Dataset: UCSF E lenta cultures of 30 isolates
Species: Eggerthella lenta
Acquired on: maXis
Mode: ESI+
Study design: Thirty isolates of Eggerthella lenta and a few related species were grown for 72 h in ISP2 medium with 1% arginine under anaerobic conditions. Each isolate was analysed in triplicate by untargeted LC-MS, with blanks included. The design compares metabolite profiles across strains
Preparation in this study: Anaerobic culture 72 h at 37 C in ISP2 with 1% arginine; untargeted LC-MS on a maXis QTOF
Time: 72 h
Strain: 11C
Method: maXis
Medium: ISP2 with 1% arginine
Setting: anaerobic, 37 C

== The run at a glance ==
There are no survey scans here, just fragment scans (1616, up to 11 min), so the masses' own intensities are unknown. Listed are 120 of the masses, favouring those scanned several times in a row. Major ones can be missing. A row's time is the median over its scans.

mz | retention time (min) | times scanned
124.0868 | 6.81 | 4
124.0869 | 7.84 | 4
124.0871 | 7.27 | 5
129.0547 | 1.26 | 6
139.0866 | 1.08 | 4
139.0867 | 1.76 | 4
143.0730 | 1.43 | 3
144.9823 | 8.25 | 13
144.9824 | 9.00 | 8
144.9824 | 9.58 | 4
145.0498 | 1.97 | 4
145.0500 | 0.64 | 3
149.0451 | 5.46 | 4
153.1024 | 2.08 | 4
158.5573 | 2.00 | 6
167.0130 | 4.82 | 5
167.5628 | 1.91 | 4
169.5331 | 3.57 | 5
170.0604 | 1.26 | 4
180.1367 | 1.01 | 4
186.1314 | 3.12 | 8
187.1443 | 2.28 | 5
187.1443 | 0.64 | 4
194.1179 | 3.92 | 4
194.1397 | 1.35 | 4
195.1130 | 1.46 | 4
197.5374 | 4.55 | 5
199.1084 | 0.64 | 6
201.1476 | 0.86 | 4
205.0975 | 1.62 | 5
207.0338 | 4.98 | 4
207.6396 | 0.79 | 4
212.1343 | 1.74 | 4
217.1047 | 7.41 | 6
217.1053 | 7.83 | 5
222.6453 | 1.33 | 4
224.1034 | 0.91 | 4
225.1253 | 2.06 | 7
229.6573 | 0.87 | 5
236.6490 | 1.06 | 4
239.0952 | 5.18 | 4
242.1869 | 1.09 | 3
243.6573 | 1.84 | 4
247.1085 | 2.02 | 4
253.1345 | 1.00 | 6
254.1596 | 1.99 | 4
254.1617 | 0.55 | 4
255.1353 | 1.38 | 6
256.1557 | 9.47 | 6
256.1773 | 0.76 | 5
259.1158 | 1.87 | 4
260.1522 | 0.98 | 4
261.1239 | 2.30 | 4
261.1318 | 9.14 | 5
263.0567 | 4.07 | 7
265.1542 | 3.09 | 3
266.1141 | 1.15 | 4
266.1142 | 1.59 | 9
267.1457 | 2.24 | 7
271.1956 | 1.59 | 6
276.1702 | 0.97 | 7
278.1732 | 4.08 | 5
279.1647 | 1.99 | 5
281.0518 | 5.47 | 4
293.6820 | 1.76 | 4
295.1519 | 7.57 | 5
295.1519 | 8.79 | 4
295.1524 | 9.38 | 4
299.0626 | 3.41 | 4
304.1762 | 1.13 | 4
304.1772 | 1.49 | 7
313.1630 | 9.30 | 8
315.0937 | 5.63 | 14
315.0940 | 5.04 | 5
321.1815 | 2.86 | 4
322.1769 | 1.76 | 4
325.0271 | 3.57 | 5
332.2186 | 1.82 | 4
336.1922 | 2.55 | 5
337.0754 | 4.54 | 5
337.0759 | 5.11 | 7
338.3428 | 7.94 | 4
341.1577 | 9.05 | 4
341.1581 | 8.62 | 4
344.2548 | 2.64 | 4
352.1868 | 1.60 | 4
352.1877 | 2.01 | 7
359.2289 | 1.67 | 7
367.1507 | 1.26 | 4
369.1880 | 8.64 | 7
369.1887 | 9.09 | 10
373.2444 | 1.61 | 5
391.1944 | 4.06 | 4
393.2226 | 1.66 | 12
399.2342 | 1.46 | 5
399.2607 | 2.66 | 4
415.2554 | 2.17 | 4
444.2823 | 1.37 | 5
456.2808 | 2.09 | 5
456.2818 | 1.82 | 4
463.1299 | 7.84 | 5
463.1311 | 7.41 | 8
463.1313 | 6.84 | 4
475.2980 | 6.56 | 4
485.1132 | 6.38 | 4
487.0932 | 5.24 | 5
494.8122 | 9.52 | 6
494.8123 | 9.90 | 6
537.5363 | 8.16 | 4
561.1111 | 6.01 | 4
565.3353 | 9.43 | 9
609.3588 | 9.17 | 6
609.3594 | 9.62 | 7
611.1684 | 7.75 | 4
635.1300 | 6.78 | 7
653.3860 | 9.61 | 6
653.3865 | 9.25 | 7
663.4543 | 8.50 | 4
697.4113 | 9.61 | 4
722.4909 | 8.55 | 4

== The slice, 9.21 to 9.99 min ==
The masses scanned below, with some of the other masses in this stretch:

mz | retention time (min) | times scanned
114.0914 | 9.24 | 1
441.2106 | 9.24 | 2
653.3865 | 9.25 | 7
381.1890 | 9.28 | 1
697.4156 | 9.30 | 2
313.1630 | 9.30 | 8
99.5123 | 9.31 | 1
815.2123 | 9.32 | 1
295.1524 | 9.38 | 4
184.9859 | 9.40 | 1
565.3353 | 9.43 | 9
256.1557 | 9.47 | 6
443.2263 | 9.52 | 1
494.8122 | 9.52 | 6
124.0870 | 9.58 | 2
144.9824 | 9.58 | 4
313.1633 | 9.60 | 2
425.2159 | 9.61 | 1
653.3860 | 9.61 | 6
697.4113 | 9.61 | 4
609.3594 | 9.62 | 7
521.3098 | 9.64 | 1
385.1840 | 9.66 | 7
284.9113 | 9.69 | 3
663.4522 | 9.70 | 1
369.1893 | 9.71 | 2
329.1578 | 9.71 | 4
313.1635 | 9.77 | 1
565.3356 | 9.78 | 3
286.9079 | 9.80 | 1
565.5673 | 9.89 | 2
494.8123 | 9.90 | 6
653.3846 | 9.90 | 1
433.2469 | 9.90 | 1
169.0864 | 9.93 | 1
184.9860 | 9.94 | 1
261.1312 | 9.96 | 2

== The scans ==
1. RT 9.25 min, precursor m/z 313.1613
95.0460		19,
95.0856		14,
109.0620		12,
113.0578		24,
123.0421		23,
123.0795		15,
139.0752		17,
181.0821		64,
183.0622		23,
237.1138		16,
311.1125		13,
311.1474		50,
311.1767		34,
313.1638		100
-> Small ions: 95.0856 C7H11+.

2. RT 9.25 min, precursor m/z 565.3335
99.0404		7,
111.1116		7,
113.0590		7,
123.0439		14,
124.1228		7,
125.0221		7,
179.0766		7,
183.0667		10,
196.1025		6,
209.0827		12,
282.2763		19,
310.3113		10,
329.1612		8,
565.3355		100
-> No annotation.

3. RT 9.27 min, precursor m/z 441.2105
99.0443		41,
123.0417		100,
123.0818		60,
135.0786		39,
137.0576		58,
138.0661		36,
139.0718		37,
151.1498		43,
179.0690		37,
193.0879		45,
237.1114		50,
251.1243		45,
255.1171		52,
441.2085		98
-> Small ions: 138.0661 C6H8N3O+.

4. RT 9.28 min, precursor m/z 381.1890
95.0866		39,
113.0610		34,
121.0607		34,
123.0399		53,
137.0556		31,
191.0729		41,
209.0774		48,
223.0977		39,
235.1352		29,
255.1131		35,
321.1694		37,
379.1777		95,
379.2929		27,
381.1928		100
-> Precursor loses C2H4O2 to 321.1694. Small ions: 95.0866 C7H11+.

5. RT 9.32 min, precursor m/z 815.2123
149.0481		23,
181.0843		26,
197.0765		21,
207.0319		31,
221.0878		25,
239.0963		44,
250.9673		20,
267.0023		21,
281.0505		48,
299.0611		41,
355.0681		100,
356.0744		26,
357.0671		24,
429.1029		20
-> Unassigned.

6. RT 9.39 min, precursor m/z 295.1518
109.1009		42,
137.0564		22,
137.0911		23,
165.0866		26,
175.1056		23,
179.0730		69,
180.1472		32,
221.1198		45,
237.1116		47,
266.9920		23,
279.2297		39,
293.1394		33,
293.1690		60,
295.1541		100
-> Small ions: 109.1009 C8H13+.

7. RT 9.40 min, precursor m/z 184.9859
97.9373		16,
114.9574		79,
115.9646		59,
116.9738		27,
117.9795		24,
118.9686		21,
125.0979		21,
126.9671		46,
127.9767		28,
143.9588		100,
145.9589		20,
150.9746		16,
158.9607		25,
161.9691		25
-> Likely inorganic or metal-containing ion. Estimated probability 0.65.

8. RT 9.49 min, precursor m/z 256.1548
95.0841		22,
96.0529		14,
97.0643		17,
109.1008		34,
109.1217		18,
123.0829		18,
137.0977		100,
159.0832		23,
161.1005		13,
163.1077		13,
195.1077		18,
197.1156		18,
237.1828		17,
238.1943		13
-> Best ion formula, uncertain: C13H22NO4+. Some main peaks are unassigned, so the spectrum may be mixed.

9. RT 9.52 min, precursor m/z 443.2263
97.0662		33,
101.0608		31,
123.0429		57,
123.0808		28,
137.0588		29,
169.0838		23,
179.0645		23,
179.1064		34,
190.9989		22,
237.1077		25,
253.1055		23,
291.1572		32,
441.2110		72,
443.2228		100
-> Small ions: 101.0608 C5H9O2+.

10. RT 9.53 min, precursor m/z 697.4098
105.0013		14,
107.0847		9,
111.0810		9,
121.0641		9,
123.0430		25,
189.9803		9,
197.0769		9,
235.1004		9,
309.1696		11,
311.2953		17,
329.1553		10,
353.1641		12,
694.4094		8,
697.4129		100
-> Small ions: 111.0810 C7H11O+.

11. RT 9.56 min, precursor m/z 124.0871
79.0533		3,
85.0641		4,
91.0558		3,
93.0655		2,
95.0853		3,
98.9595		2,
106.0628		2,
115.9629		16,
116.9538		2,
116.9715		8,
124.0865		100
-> Best ion formula, uncertain: C6H10N3+. This scan alone may not settle the call.

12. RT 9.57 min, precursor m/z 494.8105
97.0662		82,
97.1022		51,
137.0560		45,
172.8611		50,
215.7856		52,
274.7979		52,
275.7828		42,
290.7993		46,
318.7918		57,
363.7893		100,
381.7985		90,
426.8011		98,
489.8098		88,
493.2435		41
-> Small ions: 97.1022 C7H13+.

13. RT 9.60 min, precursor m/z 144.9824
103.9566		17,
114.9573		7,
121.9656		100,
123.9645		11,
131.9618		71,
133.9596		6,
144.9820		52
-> Likely inorganic or metal-containing ion. Estimated probability 0.80.

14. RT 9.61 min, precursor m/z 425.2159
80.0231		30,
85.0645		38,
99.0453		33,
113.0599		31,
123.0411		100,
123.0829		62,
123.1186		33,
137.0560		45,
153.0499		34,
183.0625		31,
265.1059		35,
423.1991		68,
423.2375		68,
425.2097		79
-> Small ions: 99.0453 C5H7O2+.

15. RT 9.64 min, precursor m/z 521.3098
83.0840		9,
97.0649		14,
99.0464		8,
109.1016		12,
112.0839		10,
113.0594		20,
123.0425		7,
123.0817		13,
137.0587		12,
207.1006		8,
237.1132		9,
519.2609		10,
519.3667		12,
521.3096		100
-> Small ions: 123.0817 C8H11O+, 109.1016 C8H13+.

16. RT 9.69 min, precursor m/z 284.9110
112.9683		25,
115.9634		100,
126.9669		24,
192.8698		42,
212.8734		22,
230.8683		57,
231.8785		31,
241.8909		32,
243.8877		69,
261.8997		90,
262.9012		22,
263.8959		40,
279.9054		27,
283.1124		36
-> Likely inorganic or metal-containing ion. Estimated probability 0.65.

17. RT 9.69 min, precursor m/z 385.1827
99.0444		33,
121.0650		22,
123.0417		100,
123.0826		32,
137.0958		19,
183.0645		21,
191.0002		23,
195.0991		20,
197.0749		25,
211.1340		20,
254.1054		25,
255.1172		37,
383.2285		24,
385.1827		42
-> Unknown.

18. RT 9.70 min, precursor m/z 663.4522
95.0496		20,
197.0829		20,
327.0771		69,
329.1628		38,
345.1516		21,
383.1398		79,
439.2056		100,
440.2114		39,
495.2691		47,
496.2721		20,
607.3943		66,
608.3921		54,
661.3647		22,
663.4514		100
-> C42H64O4P+; most likely C42H63O4P as [M+H]+. No structure assigned. This scan alone may not settle the call. Estimated probability 0.75.
Fragment ions:
- 95.0496 C6H7O+
- 327.0771 C18H16O4P+
- 383.1398 C22H24O4P+
- 439.2056 C26H32O4P+
- 495.2691 C30H40O4P+
- 607.3943 C38H56O4P+
- 663.4514 C42H64O4P+ (precursor)
Possible structures for C42H63O4P [M+H]+ (probability):
- Tris(2,4-di-tert-butylphenyl)phosphate, CC(C)(C)c1ccc(OP(=O)(Oc2ccc(C(C)(C)C)cc2C(C)(C)C)Oc2ccc(C(C)(C)C)cc2C(C)(C)C)c(C(C)(C)C)c1 (19%)
- tris(2,6-ditert-butylphenyl) phosphate, CC(C)(C)c1cccc(C(C)(C)C)c1OP(=O)(Oc1c(C(C)(C)C)cccc1C(C)(C)C)Oc1c(C(C)(C)C)cccc1C(C)(C)C (5%)
- not listed (76%)

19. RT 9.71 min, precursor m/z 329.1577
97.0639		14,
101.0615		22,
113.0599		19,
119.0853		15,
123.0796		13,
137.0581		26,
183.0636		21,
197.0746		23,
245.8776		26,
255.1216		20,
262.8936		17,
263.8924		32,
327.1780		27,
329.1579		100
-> Best ion formula, uncertain: C14H26NaO7+. This ion alone may not settle the call.

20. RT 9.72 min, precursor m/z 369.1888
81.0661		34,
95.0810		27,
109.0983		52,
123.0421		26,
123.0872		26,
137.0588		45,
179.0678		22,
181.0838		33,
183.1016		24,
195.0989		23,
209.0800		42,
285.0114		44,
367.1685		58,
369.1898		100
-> Unassigned.

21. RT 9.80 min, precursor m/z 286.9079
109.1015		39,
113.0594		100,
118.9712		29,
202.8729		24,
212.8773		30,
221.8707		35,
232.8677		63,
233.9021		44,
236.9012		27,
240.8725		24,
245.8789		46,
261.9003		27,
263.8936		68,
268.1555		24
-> Likely inorganic or metal-containing ion. Estimated probability 0.65.

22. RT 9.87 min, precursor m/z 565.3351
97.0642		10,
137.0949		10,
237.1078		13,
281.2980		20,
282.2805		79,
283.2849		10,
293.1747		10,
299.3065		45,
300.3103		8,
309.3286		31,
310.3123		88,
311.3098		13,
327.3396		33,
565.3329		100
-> No annotation.

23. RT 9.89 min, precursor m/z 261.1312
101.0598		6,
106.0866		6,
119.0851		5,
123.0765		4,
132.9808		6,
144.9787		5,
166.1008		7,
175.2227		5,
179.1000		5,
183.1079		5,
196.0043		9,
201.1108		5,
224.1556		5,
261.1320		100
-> Precursor loses C2H4O2 to 201.1108. Small ions: 119.0851 C9H11+, 106.0866 C4H12NO2+.

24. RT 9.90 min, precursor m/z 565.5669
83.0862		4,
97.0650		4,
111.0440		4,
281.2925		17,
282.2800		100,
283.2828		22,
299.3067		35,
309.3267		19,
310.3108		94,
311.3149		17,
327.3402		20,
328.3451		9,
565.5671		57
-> Likely N-[2-(hexadecanoylamino)ethyl]octadecanamide, CCCCCCCCCCCCCCCCCC(=O)NCCNC(=O)CCCCCCCCCCCCCCC or a close isomer (C36H72N2O2, [M+H]+). Estimated probability 0.72.
Fragment ions:
- 83.0862 C6H11+
- 97.0650 C6H9O+
- 111.0440 C6H7O2+
- 282.2800 C18H36NO+
- 299.3067 C18H39N2O+
- 309.3267 C20H41N2+
- 310.3108 C20H40NO+
- 565.5671 C36H73N2O2+ (precursor)

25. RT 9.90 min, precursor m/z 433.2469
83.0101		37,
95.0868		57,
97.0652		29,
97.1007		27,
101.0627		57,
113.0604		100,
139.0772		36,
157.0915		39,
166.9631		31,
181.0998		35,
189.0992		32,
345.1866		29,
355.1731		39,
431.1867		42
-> Small ions: 113.0604 C6H9O2+, 97.1007 C7H13+, 97.0652 C6H9O+.

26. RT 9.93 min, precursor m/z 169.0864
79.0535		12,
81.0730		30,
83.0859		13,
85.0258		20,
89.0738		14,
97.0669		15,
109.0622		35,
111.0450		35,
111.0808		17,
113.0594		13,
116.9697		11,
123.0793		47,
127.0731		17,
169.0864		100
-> C9H13O3+; most likely C9H12O3 as [M+H]+. No structure assigned.

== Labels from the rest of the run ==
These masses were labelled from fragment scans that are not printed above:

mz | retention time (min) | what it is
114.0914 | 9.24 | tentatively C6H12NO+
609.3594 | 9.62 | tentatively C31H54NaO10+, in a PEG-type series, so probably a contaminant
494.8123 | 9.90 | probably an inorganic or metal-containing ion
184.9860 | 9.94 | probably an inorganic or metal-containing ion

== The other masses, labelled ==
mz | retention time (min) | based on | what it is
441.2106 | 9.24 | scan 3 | no label
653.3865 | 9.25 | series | probably a PEG-type polymer or detergent, in a series 44.026 Da apart in neutral mass
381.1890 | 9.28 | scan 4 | no label
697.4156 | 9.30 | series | probably a PEG-type polymer or detergent, in a series 44.026 Da apart in neutral mass
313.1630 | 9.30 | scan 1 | no label
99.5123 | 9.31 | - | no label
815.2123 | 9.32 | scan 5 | no label
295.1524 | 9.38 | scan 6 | no label
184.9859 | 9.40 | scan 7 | probably an inorganic or metal-containing ion
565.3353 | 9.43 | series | probably a PEG-type polymer or detergent, in a series 44.026 Da apart in neutral mass
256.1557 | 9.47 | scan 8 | tentatively C13H22NO4+ (the spectrum may be mixed)
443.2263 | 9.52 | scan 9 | no label
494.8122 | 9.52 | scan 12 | no label
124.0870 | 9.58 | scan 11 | tentatively C6H10N3+
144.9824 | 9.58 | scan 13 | probably an inorganic or metal-containing ion
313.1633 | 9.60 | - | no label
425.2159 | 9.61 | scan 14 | no label
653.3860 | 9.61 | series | probably a PEG-type polymer or detergent, in a series 44.026 Da apart in neutral mass
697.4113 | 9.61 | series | probably a PEG-type polymer or detergent, in a series 44.026 Da apart in neutral mass
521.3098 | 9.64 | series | probably a PEG-type polymer or detergent, in a series 44.026 Da apart in neutral mass
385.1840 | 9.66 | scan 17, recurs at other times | no label (perhaps background, or a peak's tail)
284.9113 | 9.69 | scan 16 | probably an inorganic or metal-containing ion
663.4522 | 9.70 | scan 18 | probably C42H63O4P [M+H]+
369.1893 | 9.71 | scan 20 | no label
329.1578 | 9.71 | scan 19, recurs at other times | tentatively C14H26NaO7+ (perhaps background, or a peak's tail)
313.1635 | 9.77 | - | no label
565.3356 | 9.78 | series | probably a PEG-type polymer or detergent, in a series 44.026 Da apart in neutral mass
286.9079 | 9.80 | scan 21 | probably an inorganic or metal-containing ion
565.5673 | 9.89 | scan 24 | likely N-[2-(hexadecanoylamino)ethyl]octadecanamide or an isomer, C36H72N2O2 [M+H]+, usually a lab contaminant
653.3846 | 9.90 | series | probably a PEG-type polymer or detergent, in a series 44.026 Da apart in neutral mass
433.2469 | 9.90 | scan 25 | no label
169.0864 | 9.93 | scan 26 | probably C9H12O3 [M+H]+
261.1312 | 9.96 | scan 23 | no label